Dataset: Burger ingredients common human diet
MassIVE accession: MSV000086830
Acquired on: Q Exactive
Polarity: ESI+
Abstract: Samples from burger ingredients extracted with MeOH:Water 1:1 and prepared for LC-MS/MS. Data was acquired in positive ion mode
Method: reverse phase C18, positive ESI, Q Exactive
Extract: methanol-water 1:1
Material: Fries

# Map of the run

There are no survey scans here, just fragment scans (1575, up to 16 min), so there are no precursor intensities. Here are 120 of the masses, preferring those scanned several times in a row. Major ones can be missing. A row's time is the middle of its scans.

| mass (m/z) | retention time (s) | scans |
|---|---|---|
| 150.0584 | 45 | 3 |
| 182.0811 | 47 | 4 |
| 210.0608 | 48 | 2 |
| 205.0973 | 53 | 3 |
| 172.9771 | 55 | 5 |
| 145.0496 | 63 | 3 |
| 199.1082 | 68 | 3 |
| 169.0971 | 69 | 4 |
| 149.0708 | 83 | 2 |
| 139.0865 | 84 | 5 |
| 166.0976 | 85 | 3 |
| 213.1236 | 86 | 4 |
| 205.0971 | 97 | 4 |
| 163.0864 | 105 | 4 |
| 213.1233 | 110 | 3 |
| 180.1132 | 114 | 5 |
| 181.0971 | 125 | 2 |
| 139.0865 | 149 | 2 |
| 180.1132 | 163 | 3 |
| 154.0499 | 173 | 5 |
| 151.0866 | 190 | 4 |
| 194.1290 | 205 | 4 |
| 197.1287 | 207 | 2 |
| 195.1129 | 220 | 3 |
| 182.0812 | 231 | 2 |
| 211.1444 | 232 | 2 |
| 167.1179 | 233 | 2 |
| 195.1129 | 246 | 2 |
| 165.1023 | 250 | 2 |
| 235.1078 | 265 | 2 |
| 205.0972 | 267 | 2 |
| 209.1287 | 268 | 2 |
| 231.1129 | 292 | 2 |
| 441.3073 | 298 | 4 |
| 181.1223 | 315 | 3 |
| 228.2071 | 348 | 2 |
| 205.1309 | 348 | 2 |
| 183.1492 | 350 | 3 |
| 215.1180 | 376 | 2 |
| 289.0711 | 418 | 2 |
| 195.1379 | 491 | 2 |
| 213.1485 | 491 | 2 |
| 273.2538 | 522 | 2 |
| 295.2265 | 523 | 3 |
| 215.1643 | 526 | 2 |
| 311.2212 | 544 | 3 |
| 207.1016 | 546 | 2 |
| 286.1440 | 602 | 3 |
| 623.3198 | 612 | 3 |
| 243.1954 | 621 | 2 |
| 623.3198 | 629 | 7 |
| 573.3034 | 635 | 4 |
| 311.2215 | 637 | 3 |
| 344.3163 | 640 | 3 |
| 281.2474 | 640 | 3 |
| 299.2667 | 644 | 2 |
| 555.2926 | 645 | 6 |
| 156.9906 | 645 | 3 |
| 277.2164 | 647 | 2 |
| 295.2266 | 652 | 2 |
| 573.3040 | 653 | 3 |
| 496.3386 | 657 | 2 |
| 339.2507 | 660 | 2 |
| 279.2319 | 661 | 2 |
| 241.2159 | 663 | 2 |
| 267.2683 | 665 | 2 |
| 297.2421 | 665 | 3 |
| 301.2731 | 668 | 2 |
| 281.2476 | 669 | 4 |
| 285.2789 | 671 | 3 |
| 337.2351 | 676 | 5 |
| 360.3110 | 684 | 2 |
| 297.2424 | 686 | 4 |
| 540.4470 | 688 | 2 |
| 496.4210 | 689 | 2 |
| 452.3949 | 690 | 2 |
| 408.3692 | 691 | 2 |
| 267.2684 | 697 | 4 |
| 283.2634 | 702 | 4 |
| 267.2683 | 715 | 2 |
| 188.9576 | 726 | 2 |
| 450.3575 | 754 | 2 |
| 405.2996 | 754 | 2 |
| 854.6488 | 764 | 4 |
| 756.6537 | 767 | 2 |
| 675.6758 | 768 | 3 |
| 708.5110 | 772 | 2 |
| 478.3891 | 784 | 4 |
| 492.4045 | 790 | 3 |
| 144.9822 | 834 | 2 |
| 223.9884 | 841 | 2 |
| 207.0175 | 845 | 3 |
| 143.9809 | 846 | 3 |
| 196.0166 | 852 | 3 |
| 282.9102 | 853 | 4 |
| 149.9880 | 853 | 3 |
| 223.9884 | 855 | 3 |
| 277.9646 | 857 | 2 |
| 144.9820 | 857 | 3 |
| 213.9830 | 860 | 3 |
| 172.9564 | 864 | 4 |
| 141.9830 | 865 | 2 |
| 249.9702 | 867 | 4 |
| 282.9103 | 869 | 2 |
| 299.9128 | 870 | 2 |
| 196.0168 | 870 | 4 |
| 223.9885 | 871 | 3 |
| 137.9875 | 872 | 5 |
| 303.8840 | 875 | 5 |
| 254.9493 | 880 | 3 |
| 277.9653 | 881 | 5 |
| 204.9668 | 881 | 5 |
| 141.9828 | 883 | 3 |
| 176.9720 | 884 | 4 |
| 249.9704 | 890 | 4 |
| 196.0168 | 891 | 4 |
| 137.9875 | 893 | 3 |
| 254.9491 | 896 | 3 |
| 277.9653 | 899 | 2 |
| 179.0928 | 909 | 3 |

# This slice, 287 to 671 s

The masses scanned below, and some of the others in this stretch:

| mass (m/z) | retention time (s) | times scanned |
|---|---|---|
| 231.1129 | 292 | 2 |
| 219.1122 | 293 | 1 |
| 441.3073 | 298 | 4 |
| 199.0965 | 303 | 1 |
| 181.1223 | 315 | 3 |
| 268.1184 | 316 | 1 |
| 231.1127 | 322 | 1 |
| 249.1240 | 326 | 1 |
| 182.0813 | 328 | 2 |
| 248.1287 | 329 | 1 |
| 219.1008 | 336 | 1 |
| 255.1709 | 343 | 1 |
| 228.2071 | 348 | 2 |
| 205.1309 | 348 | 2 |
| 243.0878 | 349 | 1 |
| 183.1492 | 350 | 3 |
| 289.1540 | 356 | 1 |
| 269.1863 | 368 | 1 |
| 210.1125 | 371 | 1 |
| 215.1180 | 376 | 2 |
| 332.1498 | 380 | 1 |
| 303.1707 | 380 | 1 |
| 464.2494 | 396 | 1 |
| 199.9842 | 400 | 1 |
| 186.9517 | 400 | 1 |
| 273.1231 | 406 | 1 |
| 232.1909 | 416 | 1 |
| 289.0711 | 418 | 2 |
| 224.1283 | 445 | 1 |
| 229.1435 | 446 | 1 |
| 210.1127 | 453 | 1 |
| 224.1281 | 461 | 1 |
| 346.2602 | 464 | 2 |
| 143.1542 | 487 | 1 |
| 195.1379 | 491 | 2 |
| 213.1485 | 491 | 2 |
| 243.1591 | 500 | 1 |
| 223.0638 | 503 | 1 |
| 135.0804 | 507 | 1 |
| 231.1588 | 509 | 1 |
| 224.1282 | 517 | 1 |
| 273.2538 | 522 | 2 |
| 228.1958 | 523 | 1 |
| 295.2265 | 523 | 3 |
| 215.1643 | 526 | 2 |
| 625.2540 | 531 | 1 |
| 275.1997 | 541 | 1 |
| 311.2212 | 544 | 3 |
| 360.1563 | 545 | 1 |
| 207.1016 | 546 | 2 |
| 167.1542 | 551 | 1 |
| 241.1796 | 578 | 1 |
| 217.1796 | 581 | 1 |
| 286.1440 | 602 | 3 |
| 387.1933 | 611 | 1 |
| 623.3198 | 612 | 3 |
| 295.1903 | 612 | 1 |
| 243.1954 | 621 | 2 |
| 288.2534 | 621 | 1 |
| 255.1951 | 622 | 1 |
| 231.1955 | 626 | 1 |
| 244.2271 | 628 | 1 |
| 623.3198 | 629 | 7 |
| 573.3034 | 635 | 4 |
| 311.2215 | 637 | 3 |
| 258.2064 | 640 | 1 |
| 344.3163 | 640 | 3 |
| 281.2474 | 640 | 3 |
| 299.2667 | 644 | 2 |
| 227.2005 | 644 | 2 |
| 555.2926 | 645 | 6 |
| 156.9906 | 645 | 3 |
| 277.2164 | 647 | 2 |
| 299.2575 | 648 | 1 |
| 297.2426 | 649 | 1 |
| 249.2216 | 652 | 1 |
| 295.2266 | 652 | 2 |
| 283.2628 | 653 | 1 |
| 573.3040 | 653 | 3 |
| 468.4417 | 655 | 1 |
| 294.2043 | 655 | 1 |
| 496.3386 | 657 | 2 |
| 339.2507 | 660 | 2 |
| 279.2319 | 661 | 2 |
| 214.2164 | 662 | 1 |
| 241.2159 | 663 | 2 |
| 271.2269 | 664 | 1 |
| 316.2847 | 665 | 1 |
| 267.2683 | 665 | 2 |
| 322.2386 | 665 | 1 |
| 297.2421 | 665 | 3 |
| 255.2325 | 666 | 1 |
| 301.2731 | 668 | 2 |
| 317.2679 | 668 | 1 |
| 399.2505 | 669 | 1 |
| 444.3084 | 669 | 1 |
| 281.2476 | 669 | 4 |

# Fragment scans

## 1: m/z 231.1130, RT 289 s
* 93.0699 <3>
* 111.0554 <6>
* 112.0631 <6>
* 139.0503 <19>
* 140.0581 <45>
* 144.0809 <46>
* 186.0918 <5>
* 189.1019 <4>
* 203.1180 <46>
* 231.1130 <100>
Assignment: Composition C13H15N2O2+; not identified further. (p = 0.99).
Peaks:
- 231.1130 = precursor
- 203.1180 = C12H15N2O+ (CO lost)
- 189.1019 = C11H13N2O+ (C2H2O lost)
- 186.0918 = C12H12NO+ (CH3NO lost)
- 144.0809 = C10H10N+ (C3H5NO2 lost)
- 140.0581 = C6H8N2O2+•
- 139.0503 = C6H7N2O2+ (C7H8 lost)
- 111.0554 = C5H7N2O+
- 93.0699 = C7H9+
Ranked candidates for C13H14N2O2 [M+H]+:
- Streptodiketopiperazine B, C=C1NC(=O)C(Cc2ccccc2)N(C)C1=O: 0.38
- 3-(3-phenylpropylidene)piperazine-2,5-dione, O=C1CNC(=O)C(=CCCc2ccccc2)N1: 0.06
- 6-benzyl-4,7-diazaspiro[2.5]octane-5,8-dione, O=C1NC2(CC2)C(=O)NC1Cc1ccccc1: 0.04
- C=C1C(O)=NC(Cc2ccccc2)C(=O)N1C (in silico): 0.03
- other: 0.49

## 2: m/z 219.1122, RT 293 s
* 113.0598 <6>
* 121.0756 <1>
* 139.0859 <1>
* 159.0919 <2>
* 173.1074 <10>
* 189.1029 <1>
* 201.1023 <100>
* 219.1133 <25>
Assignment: Likely formula C12H14N2O2 ([M+H]+, ion C12H15N2O2+). (p = 0.89).
Peaks:
- 219.1133 = precursor
- 201.1023 = C12H13N2O+ (H2O lost)
- 173.1074 = C11H13N2+ (CH2O2 lost)
- 113.0598 = C6H9O2+

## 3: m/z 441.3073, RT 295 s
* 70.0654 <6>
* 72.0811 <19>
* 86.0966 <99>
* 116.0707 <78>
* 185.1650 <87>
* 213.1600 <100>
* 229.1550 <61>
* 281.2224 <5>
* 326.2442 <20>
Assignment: Likely formula C22H40N4O5 ([M+H]+, ion C22H41N4O5+). (p = 0.98).
Peaks:
- 326.2442 = C17H32N3O3+
- 281.2224 = C16H29N2O2+
- 229.1550 = C11H21N2O3+
- 213.1600 = C11H21N2O2+
- 185.1650 = C10H21N2O+
- 116.0707 = C5H10NO2+
- 86.0966 = C5H12N+
- 72.0811 = C4H10N+
- 70.0654 = C4H8N+

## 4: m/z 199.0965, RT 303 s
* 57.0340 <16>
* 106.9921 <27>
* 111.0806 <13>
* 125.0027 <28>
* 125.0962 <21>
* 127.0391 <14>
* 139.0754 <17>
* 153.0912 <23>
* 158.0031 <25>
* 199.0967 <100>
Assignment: Composition C10H15O4+; not identified further. (p = 0.99).
Peaks:
- 199.0967 = precursor
- 153.0912 = C9H13O2+ (CH2O2 lost)
- 139.0754 = C8H11O2+ (C2H4O2 lost)
- 127.0391 = C6H7O3+ (C4H8O lost)
- 125.0962 = C8H13O+ (C2H2O3 lost)
- 111.0806 = C7H11O+ (C3H4O3 lost)
- 57.0340 = C3H5O+

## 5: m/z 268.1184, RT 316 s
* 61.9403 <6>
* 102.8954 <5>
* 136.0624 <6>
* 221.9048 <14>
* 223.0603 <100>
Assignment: Precursor loses C2H7N to 223.0603. Tentative formulas, best first: C13H18NO5+, score 0.17.

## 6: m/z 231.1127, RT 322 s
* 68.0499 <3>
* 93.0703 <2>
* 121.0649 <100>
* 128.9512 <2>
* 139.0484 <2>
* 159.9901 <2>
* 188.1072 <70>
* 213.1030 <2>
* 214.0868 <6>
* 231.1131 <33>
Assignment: Composition C13H15N2O2+; not identified further. (p = 0.99).
Peaks:
- 231.1131 = precursor
- 214.0868 = C13H12NO2+ (NH3 lost)
- 188.1072 = C12H14NO+ (HNCO lost)
- 121.0649 = C8H9O+

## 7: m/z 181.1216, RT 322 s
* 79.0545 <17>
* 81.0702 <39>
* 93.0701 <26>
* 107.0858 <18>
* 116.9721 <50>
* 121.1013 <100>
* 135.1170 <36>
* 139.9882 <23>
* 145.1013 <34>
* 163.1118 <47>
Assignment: Likely formula C11H16O2 ([M+H]+, ion C11H17O2+). (p = 0.87).
Peaks:
- 163.1118 = C11H15O+ (H2O lost)
- 145.1013 = C11H13+ (2 H2O lost)
- 135.1170 = C10H15+ (CH2O2 lost)
- 121.1013 = C9H13+ (C2H4O2 lost)
- 107.0858 = C8H11+ (C3H6O2 lost)
- 93.0701 = C7H9+ (C4H8O2 lost)
- 81.0702 = C6H9+
- 79.0545 = C6H7+

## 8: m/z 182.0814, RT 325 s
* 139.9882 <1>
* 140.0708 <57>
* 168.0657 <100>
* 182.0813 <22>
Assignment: Likely formula C9H11NO3 ([M+H]+, ion C9H12NO3+). (p = 0.86).
Peaks:
- 182.0813 = precursor
- 168.0657 = C8H10NO3+ (CH2 lost)
- 140.0708 = C7H10NO2+ (C2H2O lost)

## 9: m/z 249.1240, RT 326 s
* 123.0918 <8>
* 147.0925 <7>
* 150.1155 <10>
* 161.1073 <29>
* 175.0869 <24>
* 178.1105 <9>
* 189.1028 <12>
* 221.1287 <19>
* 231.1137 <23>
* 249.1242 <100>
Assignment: Tentative composition C13H17N2O3+. (p = 0.56).
Peaks:
- 249.1242 = precursor
- 231.1137 = C13H15N2O2+ (H2O lost)
- 221.1287 = C12H17N2O2+ (CO lost)
- 189.1028 = C11H13N2O+ (C2H4O2 lost)
- 178.1105 = C10H14N2O+•
- 175.0869 = C10H11N2O+ (C3H6O2 lost)
- 161.1073 = C10H13N2+ (C3H4O3 lost)
- 150.1155 = C9H14N2+•
- 147.0925 = C9H11N2+
- 123.0918 = C7H11N2+

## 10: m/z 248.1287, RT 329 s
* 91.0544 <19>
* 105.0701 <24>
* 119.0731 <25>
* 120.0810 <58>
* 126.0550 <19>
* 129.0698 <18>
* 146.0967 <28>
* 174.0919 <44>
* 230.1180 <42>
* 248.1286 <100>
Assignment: Composition C14H18NO3+; not identified further. (p = 0.94).
Peaks:
- 248.1286 = precursor
- 230.1180 = C14H16NO2+ (H2O lost)
- 174.0919 = C11H12NO+ (C3H6O2 lost)
- 146.0967 = C10H12N+
- 129.0698 = C10H9+
- 126.0550 = C6H8NO2+
- 120.0810 = C8H10N+
- 119.0731 = C8H9N+•
- 105.0701 = C8H9+
- 91.0544 = C7H7+

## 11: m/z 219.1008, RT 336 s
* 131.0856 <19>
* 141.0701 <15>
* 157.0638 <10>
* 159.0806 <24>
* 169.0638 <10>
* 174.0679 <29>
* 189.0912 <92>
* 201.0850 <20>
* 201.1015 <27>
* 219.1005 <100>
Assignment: Composition C13H15O3+; not identified further. (p = 1.00).
Peaks:
- 219.1005 = precursor
- 189.0912 = C12H13O2+ (CH2O lost)
- 174.0679 = C11H10O2+•
- 159.0806 = C11H11O+ (C2H4O2 lost)
- 141.0701 = C11H9+ (C2H6O3 lost)
- 131.0856 = C10H11+ (C3H4O3 lost)

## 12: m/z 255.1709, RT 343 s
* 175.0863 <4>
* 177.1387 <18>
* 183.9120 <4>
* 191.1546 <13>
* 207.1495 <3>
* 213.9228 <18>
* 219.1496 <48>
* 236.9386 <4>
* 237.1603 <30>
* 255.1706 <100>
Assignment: Precursor loses H2O to 237.1603, 2 H2O to 219.1496, CH2O2 + H2O to 191.1546.

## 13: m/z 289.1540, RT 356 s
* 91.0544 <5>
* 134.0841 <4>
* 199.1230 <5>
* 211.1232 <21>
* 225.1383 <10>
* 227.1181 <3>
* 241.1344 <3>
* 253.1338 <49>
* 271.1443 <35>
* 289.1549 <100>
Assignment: Likely formula C16H20N2O3 ([M+H]+, ion C16H21N2O3+). (p = 0.86).
Peaks:
- 289.1549 = precursor
- 271.1443 = C16H19N2O2+ (H2O lost)
- 253.1338 = C16H17N2O+ (2 H2O lost)
- 241.1344 = C15H17N2O+ (CH4O2 lost)
- 227.1181 = C14H15N2O+ (C2H6O2 lost)
- 225.1383 = C15H17N2+ (CH2O2 + H2O lost)
- 211.1232 = C14H15N2+ (C2H6O3 lost)
- 199.1230 = C13H15N2+ (C3H6O3 lost)
- 91.0544 = C7H7+
Ranked candidates for C16H20N2O3 [M+H]+:
- OCC(O)C(O)Cc1cnc(CCc2ccccc2)cn1 (in silico): 0.14
- OC1Cn2cc(CCCc3ccccc3)nc2C(O)C1O: 0.08
- OCC1C(O)C(O)Cc2nc(CCc3ccccc3)cn21: 0.03
- other: 0.75

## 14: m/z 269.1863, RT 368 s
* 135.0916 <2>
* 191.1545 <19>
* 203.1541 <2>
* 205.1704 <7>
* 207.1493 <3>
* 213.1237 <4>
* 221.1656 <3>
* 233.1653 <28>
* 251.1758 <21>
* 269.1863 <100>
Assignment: Likely formula C14H24N2O3 ([M+H]+, ion C14H25N2O3+). (p = 0.89).
Peaks:
- 269.1863 = precursor
- 251.1758 = C14H23N2O2+ (H2O lost)
- 233.1653 = C14H21N2O+ (2 H2O lost)
- 221.1656 = C13H21N2O+ (CH4O2 lost)
- 213.1237 = C10H17N2O3+ (C4H8 lost)
- 207.1493 = C12H19N2O+ (C2H6O2 lost)
- 205.1704 = C13H21N2+ (CH2O2 + H2O lost)
- 203.1541 = C13H19N2+
- 191.1545 = C12H19N2+ (C2H6O3 lost)
- 135.0916 = C8H11N2+

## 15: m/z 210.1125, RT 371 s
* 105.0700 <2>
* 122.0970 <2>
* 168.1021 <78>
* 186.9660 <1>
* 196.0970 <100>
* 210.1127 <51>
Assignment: Likely formula C11H15NO3 ([M+H]+, ion C11H16NO3+). (p = 0.99).
Peaks:
- 210.1127 = precursor
- 196.0970 = C10H14NO3+ (CH2 lost)
- 168.1021 = C9H14NO2+ (C2H2O lost)

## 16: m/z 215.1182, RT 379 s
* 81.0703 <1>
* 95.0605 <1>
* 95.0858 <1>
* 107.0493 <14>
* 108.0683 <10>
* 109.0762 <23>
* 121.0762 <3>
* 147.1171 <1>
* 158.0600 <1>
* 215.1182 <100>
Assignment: Likely formula C13H14N2O ([M+H]+, ion C13H15N2O+). (p = 0.99).
Peaks:
- 215.1182 = precursor
- 121.0762 = C7H9N2+ (C6H6O lost)
- 109.0762 = C6H9N2+
- 108.0683 = C6H8N2+•
- 107.0493 = C7H7O+
- 95.0605 = C5H7N2+

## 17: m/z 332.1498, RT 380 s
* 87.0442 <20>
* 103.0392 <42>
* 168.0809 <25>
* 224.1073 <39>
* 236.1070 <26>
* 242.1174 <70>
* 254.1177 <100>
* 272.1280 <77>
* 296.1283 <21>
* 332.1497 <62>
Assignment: Likely formula C18H21NO5 ([M+H]+, ion C18H22NO5+). (p = 0.92).
Peaks:
- 332.1497 = precursor
- 296.1283 = C18H18NO3+ (2 H2O lost)
- 272.1280 = C16H18NO3+ (C2H4O2 lost)
- 254.1177 = C16H16NO2+ (C2H6O3 lost)
- 242.1174 = C15H16NO2+ (C3H6O3 lost)
- 236.1070 = C16H14NO+
- 224.1073 = C15H14NO+
- 168.0809 = C12H10N+
- 103.0392 = C4H7O3+
- 87.0442 = C4H7O2+

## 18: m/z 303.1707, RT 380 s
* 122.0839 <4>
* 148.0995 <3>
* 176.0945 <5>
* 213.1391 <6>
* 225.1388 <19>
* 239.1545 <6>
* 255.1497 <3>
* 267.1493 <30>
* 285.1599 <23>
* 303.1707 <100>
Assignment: Likely formula C17H22N2O3 ([M+H]+, ion C17H23N2O3+). (p = 0.99).
Peaks:
- 303.1707 = precursor
- 285.1599 = C17H21N2O2+ (H2O lost)
- 267.1493 = C17H19N2O+ (2 H2O lost)
- 255.1497 = C16H19N2O+ (CH4O2 lost)
- 239.1545 = C16H19N2+ (CH2O2 + H2O lost)
- 225.1388 = C15H17N2+ (C2H6O3 lost)
- 213.1391 = C14H17N2+ (C3H6O3 lost)
- 176.0945 = C10H12N2O+•
- 122.0839 = C7H10N2+•

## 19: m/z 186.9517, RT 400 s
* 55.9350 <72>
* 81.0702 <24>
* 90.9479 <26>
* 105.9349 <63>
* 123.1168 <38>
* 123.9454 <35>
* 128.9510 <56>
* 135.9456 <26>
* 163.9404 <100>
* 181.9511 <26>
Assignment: Reads as inorganic or metal-containing ion. (p = 0.80)

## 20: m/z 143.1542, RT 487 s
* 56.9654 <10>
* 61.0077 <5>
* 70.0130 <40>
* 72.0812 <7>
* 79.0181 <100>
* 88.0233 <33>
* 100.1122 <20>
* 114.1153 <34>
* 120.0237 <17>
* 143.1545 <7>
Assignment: Tentative composition C8H19N2+. This spectrum alone may not be enough to confirm it. Some main peaks are unassigned, so the spectrum may be mixed.

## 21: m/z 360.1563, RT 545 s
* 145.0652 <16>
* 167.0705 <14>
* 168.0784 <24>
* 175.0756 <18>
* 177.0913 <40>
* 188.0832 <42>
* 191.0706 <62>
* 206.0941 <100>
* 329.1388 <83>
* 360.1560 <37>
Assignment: Likely calcium adduct ion: CaC14H28N2O6+. (p = 0.50)

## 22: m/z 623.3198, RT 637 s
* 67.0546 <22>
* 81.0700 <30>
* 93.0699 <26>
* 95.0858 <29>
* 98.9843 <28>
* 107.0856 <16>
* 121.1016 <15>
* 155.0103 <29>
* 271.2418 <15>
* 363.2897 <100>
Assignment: Likely the lipid LPI 20:3 (C29H51O12P, [M+H]+). (p = 0.72).
Peaks:
- 363.2897 = C23H39O3+
- 271.2418 = C20H31+
- 155.0103 = C3H8O5P+
- 121.1016 = C9H13+
- 107.0856 = C8H11+
- 98.9843 = H4O4P+
- 95.0858 = C7H11+
- 93.0699 = C7H9+
- 81.0700 = C6H9+
- 67.0546 = C5H7+

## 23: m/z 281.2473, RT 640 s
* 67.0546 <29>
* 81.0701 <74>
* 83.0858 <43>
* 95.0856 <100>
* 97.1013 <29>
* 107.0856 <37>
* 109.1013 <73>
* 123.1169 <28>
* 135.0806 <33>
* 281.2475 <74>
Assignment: Composition C18H33O2+; not identified further. May be an in-source fragment. (p = 1.00).
Peaks:
- 281.2475 = precursor
- 135.0806 = C9H11O+
- 123.1169 = C9H15+
- 109.1013 = C8H13+
- 107.0856 = C8H11+
- 97.1013 = C7H13+
- 95.0856 = C7H11+
- 83.0858 = C6H11+
- 81.0701 = C6H9+
- 67.0546 = C5H7+

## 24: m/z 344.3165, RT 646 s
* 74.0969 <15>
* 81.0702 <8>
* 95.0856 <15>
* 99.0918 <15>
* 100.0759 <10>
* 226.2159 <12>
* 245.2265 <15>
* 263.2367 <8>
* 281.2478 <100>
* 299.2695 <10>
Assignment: Composition C20H42NO3+; not identified further. (p = 0.99). Likely class: Fatty Acyls.
Peaks:
- 281.2478 = C18H33O2+
- 263.2367 = C18H31O+
- 245.2265 = C18H29+
- 226.2159 = C14H28NO+
- 95.0856 = C7H11+
- 81.0702 = C6H9+

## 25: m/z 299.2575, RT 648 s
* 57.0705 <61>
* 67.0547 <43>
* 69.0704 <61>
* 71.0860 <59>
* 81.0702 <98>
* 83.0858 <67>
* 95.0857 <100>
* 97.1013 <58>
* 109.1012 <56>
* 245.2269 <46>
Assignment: Composition C18H35O3+; not identified further. (p = 1.00).
Peaks:
- 245.2269 = C18H29+ (3 H2O lost)
- 109.1012 = C8H13+
- 97.1013 = C7H13+
- 95.0857 = C7H11+
- 83.0858 = C6H11+
- 81.0702 = C6H9+
- 71.0860 = C5H11+
- 69.0704 = C5H9+
- 67.0547 = C5H7+
- 57.0705 = C4H9+

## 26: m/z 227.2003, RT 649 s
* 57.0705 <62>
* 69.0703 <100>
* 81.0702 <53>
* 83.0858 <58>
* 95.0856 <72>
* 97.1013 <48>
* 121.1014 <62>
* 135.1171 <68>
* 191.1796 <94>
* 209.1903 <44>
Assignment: Composition C14H27O2+; not identified further. (p = 1.00).
Peaks:
- 209.1903 = C14H25O+ (H2O lost)
- 191.1796 = C14H23+ (2 H2O lost)
- 121.1014 = C9H13+
- 97.1013 = C7H13+
- 95.0856 = C7H11+
- 83.0858 = C6H11+
- 81.0702 = C6H9+
- 69.0703 = C5H9+
- 57.0705 = C4H9+

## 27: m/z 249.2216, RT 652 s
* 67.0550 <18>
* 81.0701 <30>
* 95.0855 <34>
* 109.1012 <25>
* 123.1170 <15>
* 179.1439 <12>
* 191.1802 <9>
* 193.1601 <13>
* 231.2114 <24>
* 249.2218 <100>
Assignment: Composition C17H29O+; not identified further. (p = 1.00).
Peaks:
- 249.2218 = precursor
- 231.2114 = C17H27+ (H2O lost)
- 191.1802 = C14H23+ (C3H6O lost)
- 179.1439 = C12H19O+ (C5H10 lost)
- 123.1170 = C9H15+
- 109.1012 = C8H13+
- 95.0855 = C7H11+
- 81.0701 = C6H9+
- 67.0550 = C5H7+

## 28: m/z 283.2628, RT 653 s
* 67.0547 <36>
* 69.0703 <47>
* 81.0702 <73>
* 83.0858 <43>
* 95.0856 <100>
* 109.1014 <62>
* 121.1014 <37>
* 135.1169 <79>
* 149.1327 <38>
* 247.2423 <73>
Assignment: Likely formula C18H34O2 ([M+H]+, ion C18H35O2+). (p = 0.79).
Peaks:
- 247.2423 = C18H31+ (2 H2O lost)
- 149.1327 = C11H17+
- 135.1169 = C10H15+
- 121.1014 = C9H13+
- 109.1014 = C8H13+
- 95.0856 = C7H11+
- 83.0858 = C6H11+
- 81.0702 = C6H9+
- 69.0703 = C5H9+
- 67.0547 = C5H7+

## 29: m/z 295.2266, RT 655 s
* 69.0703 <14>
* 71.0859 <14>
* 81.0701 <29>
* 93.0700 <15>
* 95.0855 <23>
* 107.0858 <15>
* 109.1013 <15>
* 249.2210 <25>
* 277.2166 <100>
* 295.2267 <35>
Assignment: Likely formula C18H30O3 ([M+H]+, ion C18H31O3+). (p = 0.85).
Peaks:
- 295.2267 = precursor
- 277.2166 = C18H29O2+ (H2O lost)
- 249.2210 = C17H29O+ (CH2O2 lost)
- 109.1013 = C8H13+
- 107.0858 = C8H11+
- 95.0855 = C7H11+
- 93.0700 = C7H9+
- 81.0701 = C6H9+
- 71.0859 = C5H11+
- 69.0703 = C5H9+

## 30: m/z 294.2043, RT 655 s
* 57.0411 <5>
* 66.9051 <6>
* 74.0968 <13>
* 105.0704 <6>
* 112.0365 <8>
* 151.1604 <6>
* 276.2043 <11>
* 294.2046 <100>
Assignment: Tentatively N-Dodecanoyl-N-methylglycine, CCCCCCCCCCCC(=O)N(C)CC(=O)O or a related isomer (C15H29NO3, [M+Na]+).

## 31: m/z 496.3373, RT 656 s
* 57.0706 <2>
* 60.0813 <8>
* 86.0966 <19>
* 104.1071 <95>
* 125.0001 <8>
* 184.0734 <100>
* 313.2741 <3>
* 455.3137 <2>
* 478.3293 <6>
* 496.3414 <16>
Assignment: Lipid: LPC 16:0 (C24H50NO7P, [M+H]+).
Peaks:
- 496.3414 = precursor
- 478.3293 = C24H49NO6P+ (H2O lost)
- 184.0734 = C5H15NO4P+
- 125.0001 = C2H6O4P+
- 104.1071 = C5H14NO+
- 86.0966 = C5H12N+
- 60.0813 = C3H10N+

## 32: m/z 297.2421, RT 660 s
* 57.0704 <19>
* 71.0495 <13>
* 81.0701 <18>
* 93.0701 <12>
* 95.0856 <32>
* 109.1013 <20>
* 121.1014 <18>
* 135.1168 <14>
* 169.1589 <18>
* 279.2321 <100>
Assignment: Composition C18H33O3+; not identified further. (p = 0.99).
Peaks:
- 279.2321 = C18H31O2+ (H2O lost)
- 169.1589 = C11H21O+
- 135.1168 = C10H15+
- 121.1014 = C9H13+
- 109.1013 = C8H13+
- 95.0856 = C7H11+
- 93.0701 = C7H9+
- 81.0701 = C6H9+
- 71.0495 = C4H7O+
- 57.0704 = C4H9+

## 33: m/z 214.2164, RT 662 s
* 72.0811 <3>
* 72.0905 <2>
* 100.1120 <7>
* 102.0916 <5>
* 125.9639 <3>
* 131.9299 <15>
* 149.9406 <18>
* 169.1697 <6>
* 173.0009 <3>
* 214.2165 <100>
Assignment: Likely formula C13H27NO ([M+H]+, ion C13H28NO+).

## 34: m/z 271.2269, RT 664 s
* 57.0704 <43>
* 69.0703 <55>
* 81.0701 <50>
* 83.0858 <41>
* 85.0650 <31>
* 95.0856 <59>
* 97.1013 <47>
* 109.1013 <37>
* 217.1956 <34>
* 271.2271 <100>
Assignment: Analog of FA 16:1; mass difference +15.9949, +O. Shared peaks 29, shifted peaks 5. So [M+H]+ of C16H30O3. Most simply an extra oxygen (hydroxylated or oxidized form), position undetermined. The link is tentative.
Peaks:
- 271.2271 = precursor
- 109.1013 = C8H13+
- 97.1013 = C7H13+
- 95.0856 = C7H11+
- 85.0650 = C5H9O+
- 83.0858 = C6H11+
- 81.0701 = C6H9+
- 69.0703 = C5H9+
- 57.0704 = C4H9+

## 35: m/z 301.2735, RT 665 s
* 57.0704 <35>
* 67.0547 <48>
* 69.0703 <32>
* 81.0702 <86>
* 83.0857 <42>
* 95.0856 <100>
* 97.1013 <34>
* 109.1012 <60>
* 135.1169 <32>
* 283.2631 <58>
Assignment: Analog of MG 18:1; mass difference -56.0262, -C3H4O. (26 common, 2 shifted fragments) Likely C18H36O3, observed as [M+H]+. Treat the relationship as a lead only.
Peaks:
- 283.2631 = C18H35O2+ (H2O lost)
- 135.1169 = C10H15+
- 109.1012 = C8H13+
- 97.1013 = C7H13+
- 95.0856 = C7H11+
- 83.0857 = C6H11+
- 81.0702 = C6H9+
- 69.0703 = C5H9+
- 67.0547 = C5H7+
- 57.0704 = C4H9+

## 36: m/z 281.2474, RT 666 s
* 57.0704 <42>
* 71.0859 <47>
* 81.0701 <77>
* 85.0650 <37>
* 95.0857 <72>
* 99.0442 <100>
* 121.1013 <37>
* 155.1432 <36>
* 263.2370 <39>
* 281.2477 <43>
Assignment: Composition C18H33O2+; not identified further. (p = 1.00).
Peaks:
- 281.2477 = precursor
- 263.2370 = C18H31O+ (H2O lost)
- 155.1432 = C10H19O+
- 121.1013 = C9H13+
- 99.0442 = C5H7O2+
- 95.0857 = C7H11+
- 85.0650 = C5H9O+
- 81.0701 = C6H9+
- 71.0859 = C5H11+
- 57.0704 = C4H9+
Ranked candidates for C18H32O2 [M+H]+:
- octadec-9-ene-2,5-dione, CCCCCCCCC=CCCCC(=O)CCC(C)=O: 0.06
- other: 0.94

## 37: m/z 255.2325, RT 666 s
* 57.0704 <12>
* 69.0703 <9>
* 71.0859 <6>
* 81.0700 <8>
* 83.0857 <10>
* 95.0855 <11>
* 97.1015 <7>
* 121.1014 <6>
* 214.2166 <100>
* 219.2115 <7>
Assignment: Composition C16H31O2+; not identified further. Some main peaks are unassigned, so the spectrum may be mixed.

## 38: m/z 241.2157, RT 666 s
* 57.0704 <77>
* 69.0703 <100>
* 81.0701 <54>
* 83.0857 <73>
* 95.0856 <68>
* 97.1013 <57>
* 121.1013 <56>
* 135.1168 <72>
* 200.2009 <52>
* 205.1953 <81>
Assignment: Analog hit: 16-hydroxypalmitic acid | O=C(O)CCCCCCCCCCCCCCCO | [M+H-H2O]+ | delta -14.0157 | -CH2. 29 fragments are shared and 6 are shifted. Ion formula C15H29O2+.
Peaks:
- 205.1953 = C15H25+ (2 H2O lost)
- 121.1013 = C9H13+
- 97.1013 = C7H13+
- 95.0856 = C7H11+
- 83.0857 = C6H11+
- 81.0701 = C6H9+
- 69.0703 = C5H9+
- 57.0704 = C4H9+

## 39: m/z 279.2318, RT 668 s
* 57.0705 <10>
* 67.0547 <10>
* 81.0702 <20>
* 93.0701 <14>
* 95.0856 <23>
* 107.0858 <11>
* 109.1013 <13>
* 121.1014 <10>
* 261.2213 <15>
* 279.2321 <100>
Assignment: Composition C18H31O2+; not identified further. (p = 1.00). Likely class: Fatty Acyls.
Peaks:
- 279.2321 = precursor
- 261.2213 = C18H29O+ (H2O lost)
- 121.1014 = C9H13+
- 109.1013 = C8H13+
- 107.0858 = C8H11+
- 95.0856 = C7H11+
- 93.0701 = C7H9+
- 81.0702 = C6H9+
- 67.0547 = C5H7+
- 57.0705 = C4H9+

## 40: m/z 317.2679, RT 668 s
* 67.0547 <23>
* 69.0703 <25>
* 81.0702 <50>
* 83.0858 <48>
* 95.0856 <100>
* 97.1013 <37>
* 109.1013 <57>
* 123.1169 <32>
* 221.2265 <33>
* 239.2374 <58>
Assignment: Likely formula C18H36O4 ([M+H]+, ion C18H37O4+). (p = 0.99).
Peaks:
- 239.2374 = C16H31O+ (C2H6O3 lost)
- 221.2265 = C16H29+
- 123.1169 = C9H15+
- 109.1013 = C8H13+
- 97.1013 = C7H13+
- 95.0856 = C7H11+
- 83.0858 = C6H11+
- 81.0702 = C6H9+
- 69.0703 = C5H9+
- 67.0547 = C5H7+
Ranked candidates for C18H36O4 [M+H]+:
- 2,4-dihydroxyhexadecyl acetate, CCCCCCCCCCCCC(O)CC(O)COC(C)=O: 0.15
- other: 0.85

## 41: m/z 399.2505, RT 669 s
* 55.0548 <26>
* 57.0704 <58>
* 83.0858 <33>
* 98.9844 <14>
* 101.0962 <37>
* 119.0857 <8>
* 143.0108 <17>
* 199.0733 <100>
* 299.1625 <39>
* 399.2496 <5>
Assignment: [M+H]+ of C18H39O7P: Tri(butoxyethyl)phosphate, CCCCOCCOP(=O)(OCCOCCCC)OCCOCCCC. (p = 0.97).
Peaks:
- 399.2496 = precursor
- 299.1625 = C12H28O6P+ (*OP(=O)(OCCOCCCC)OCCOCCCC)
- 199.0733 = C6H16O5P+
- 143.0108 = C2H8O5P+
- 119.0857 = C9H11+
- 101.0962 = C6H13O+ (*CCOCCCC)
- 98.9844 = H4O4P+
- 83.0858 = C6H11+
- 57.0704 = C4H9+ (*CCCC)
- 55.0548 = C4H7+
Ranked candidates for C18H39O7P [M+H]+:
- Tri(butoxyethyl)phosphate, CCCCOCCOP(=O)(OCCOCCCC)OCCOCCCC: 0.97
- other: 0.03

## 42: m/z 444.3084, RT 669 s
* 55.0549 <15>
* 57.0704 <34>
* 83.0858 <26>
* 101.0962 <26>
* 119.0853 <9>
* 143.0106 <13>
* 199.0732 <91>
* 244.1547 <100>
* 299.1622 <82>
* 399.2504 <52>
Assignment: Tentative composition C20H47NO7P+. (p = 0.88).
Peaks:
- 399.2504 = C18H40O7P+ (C2H7N lost)
- 299.1622 = C12H28O6P+
- 244.1547 = C12H22NO4+
- 199.0732 = C6H16O5P+
- 143.0106 = C2H8O5P+
- 119.0853 = C9H11+
- 101.0962 = C6H13O+
- 83.0858 = C6H11+
- 57.0704 = C4H9+
- 55.0549 = C4H7+

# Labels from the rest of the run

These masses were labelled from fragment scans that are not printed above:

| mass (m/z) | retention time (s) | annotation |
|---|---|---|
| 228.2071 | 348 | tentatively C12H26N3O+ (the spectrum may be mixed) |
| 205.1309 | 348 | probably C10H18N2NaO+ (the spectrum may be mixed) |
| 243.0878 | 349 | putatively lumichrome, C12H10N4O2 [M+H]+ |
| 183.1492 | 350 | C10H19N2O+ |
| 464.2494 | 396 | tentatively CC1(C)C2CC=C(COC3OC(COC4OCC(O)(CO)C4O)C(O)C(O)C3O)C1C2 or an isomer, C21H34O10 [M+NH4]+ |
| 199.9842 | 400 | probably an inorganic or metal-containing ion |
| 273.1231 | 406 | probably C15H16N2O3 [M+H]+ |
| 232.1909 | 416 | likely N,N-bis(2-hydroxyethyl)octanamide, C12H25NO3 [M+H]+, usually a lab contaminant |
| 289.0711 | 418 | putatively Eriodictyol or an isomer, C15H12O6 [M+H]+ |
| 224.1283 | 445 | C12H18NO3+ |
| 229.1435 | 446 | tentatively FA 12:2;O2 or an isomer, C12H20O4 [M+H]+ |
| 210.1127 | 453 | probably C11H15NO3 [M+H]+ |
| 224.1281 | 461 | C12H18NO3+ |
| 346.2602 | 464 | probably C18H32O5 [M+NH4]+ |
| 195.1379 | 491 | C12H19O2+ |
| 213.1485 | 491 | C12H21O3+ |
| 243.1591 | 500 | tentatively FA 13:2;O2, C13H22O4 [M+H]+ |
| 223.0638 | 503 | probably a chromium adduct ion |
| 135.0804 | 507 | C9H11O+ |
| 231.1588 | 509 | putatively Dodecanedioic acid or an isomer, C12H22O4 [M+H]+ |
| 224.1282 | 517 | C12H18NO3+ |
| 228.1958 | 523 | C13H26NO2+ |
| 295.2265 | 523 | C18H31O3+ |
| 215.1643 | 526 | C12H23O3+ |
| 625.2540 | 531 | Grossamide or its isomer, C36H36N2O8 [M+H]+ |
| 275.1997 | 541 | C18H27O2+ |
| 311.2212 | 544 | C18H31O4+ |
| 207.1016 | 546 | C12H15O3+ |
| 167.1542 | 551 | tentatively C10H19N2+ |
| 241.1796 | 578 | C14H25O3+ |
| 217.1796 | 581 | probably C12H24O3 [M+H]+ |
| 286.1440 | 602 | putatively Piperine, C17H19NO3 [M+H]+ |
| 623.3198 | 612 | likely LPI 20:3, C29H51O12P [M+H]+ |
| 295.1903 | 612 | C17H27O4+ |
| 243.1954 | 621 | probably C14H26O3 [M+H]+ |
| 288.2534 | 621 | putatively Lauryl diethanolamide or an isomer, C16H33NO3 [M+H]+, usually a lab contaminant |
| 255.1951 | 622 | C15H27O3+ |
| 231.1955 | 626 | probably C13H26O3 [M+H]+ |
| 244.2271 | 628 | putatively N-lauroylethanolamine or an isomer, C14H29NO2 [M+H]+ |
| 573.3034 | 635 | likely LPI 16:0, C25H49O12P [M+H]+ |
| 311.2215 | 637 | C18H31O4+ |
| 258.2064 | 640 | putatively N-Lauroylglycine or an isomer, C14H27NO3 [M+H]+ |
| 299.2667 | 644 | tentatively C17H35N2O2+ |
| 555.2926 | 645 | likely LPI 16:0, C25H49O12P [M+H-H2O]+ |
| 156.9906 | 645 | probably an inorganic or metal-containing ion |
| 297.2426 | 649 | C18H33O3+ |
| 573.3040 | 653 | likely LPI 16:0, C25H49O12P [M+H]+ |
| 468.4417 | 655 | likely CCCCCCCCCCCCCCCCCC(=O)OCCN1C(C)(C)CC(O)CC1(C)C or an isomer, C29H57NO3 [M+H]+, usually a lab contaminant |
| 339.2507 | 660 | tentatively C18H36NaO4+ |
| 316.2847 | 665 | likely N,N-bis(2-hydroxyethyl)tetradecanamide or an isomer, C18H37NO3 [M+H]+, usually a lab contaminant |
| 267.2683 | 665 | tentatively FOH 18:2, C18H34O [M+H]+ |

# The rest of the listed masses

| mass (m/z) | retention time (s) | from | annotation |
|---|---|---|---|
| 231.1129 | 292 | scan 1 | C13H15N2O2+ |
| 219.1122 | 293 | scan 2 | probably C12H14N2O2 [M+H]+ |
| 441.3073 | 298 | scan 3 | probably C22H40N4O5 [M+H]+ |
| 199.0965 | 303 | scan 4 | C10H15O4+ |
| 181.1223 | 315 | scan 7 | probably C11H16O2 [M+H]+ |
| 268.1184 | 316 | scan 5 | unknown |
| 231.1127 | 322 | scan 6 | C13H15N2O2+ |
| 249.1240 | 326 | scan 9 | tentatively C13H17N2O3+ |
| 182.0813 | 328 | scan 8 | probably C9H11NO3 [M+H]+ |
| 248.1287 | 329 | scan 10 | C14H18NO3+ |
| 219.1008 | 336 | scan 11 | C13H15O3+ |
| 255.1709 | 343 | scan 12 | unknown |
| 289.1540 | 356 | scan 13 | probably C16H20N2O3 [M+H]+ |
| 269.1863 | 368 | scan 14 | probably C14H24N2O3 [M+H]+ |
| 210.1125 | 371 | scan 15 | probably C11H15NO3 [M+H]+ |
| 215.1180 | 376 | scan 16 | probably C13H14N2O [M+H]+ |
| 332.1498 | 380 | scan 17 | probably C18H21NO5 [M+H]+ |
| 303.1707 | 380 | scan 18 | probably C17H22N2O3 [M+H]+ |
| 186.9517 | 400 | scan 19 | probably an inorganic or metal-containing ion |
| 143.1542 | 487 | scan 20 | tentatively C8H19N2+ (the spectrum may be mixed) |
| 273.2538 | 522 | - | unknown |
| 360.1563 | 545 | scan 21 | probably a calcium adduct ion |
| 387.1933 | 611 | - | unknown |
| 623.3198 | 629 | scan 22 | likely LPI 20:3, C29H51O12P [M+H]+ |
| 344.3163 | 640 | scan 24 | C20H42NO3+ |
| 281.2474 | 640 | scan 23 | C18H33O2+ |
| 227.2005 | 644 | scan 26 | C14H27O2+ |
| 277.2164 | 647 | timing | probably [M+H-H2O]+ of the molecule that gives 295.2266 (C18H30O3) |
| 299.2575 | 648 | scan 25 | C18H35O3+ |
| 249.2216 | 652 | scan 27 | C17H29O+ |
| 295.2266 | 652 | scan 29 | probably C18H30O3 [M+H]+ |
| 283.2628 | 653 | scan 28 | probably C18H34O2 [M+H]+ |
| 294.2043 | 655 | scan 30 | tentatively N-Dodecanoyl-N-methylglycine or an isomer, C15H29NO3 [M+Na]+, usually a lab contaminant |
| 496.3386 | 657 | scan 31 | LPC 16:0, C24H50NO7P [M+H]+ |
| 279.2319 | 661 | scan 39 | C18H31O2+ |
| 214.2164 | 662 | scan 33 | probably C13H27NO [M+H]+ |
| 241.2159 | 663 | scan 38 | C15H29O2+ |
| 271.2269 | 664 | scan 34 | probably C16H30O3 [M+H]+ |
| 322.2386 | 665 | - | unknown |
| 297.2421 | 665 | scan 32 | C18H33O3+ |
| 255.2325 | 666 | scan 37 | probably C16H31O2+ (the spectrum may be mixed) |
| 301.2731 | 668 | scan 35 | probably C18H36O3 [M+H]+ |
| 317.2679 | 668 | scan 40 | probably C18H36O4 [M+H]+ |
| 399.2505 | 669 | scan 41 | Tri(butoxyethyl)phosphate, C18H39O7P [M+H]+, usually a lab contaminant |
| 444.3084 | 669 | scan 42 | tentatively C20H47NO7P+ |
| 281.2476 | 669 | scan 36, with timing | probably [M+H-2H2O]+ of the molecule that gives 317.2679 (C18H36O4) |

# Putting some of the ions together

- At 652 s, 2 masses probably come from one molecule, C18H30O3: 295.2266 [M+H]+ and 277.2164 [M+H-H2O]+.
- At 668 s, 2 masses probably come from one molecule, C18H36O4: 317.2679 [M+H]+ and 281.2476 [M+H-2H2O]+.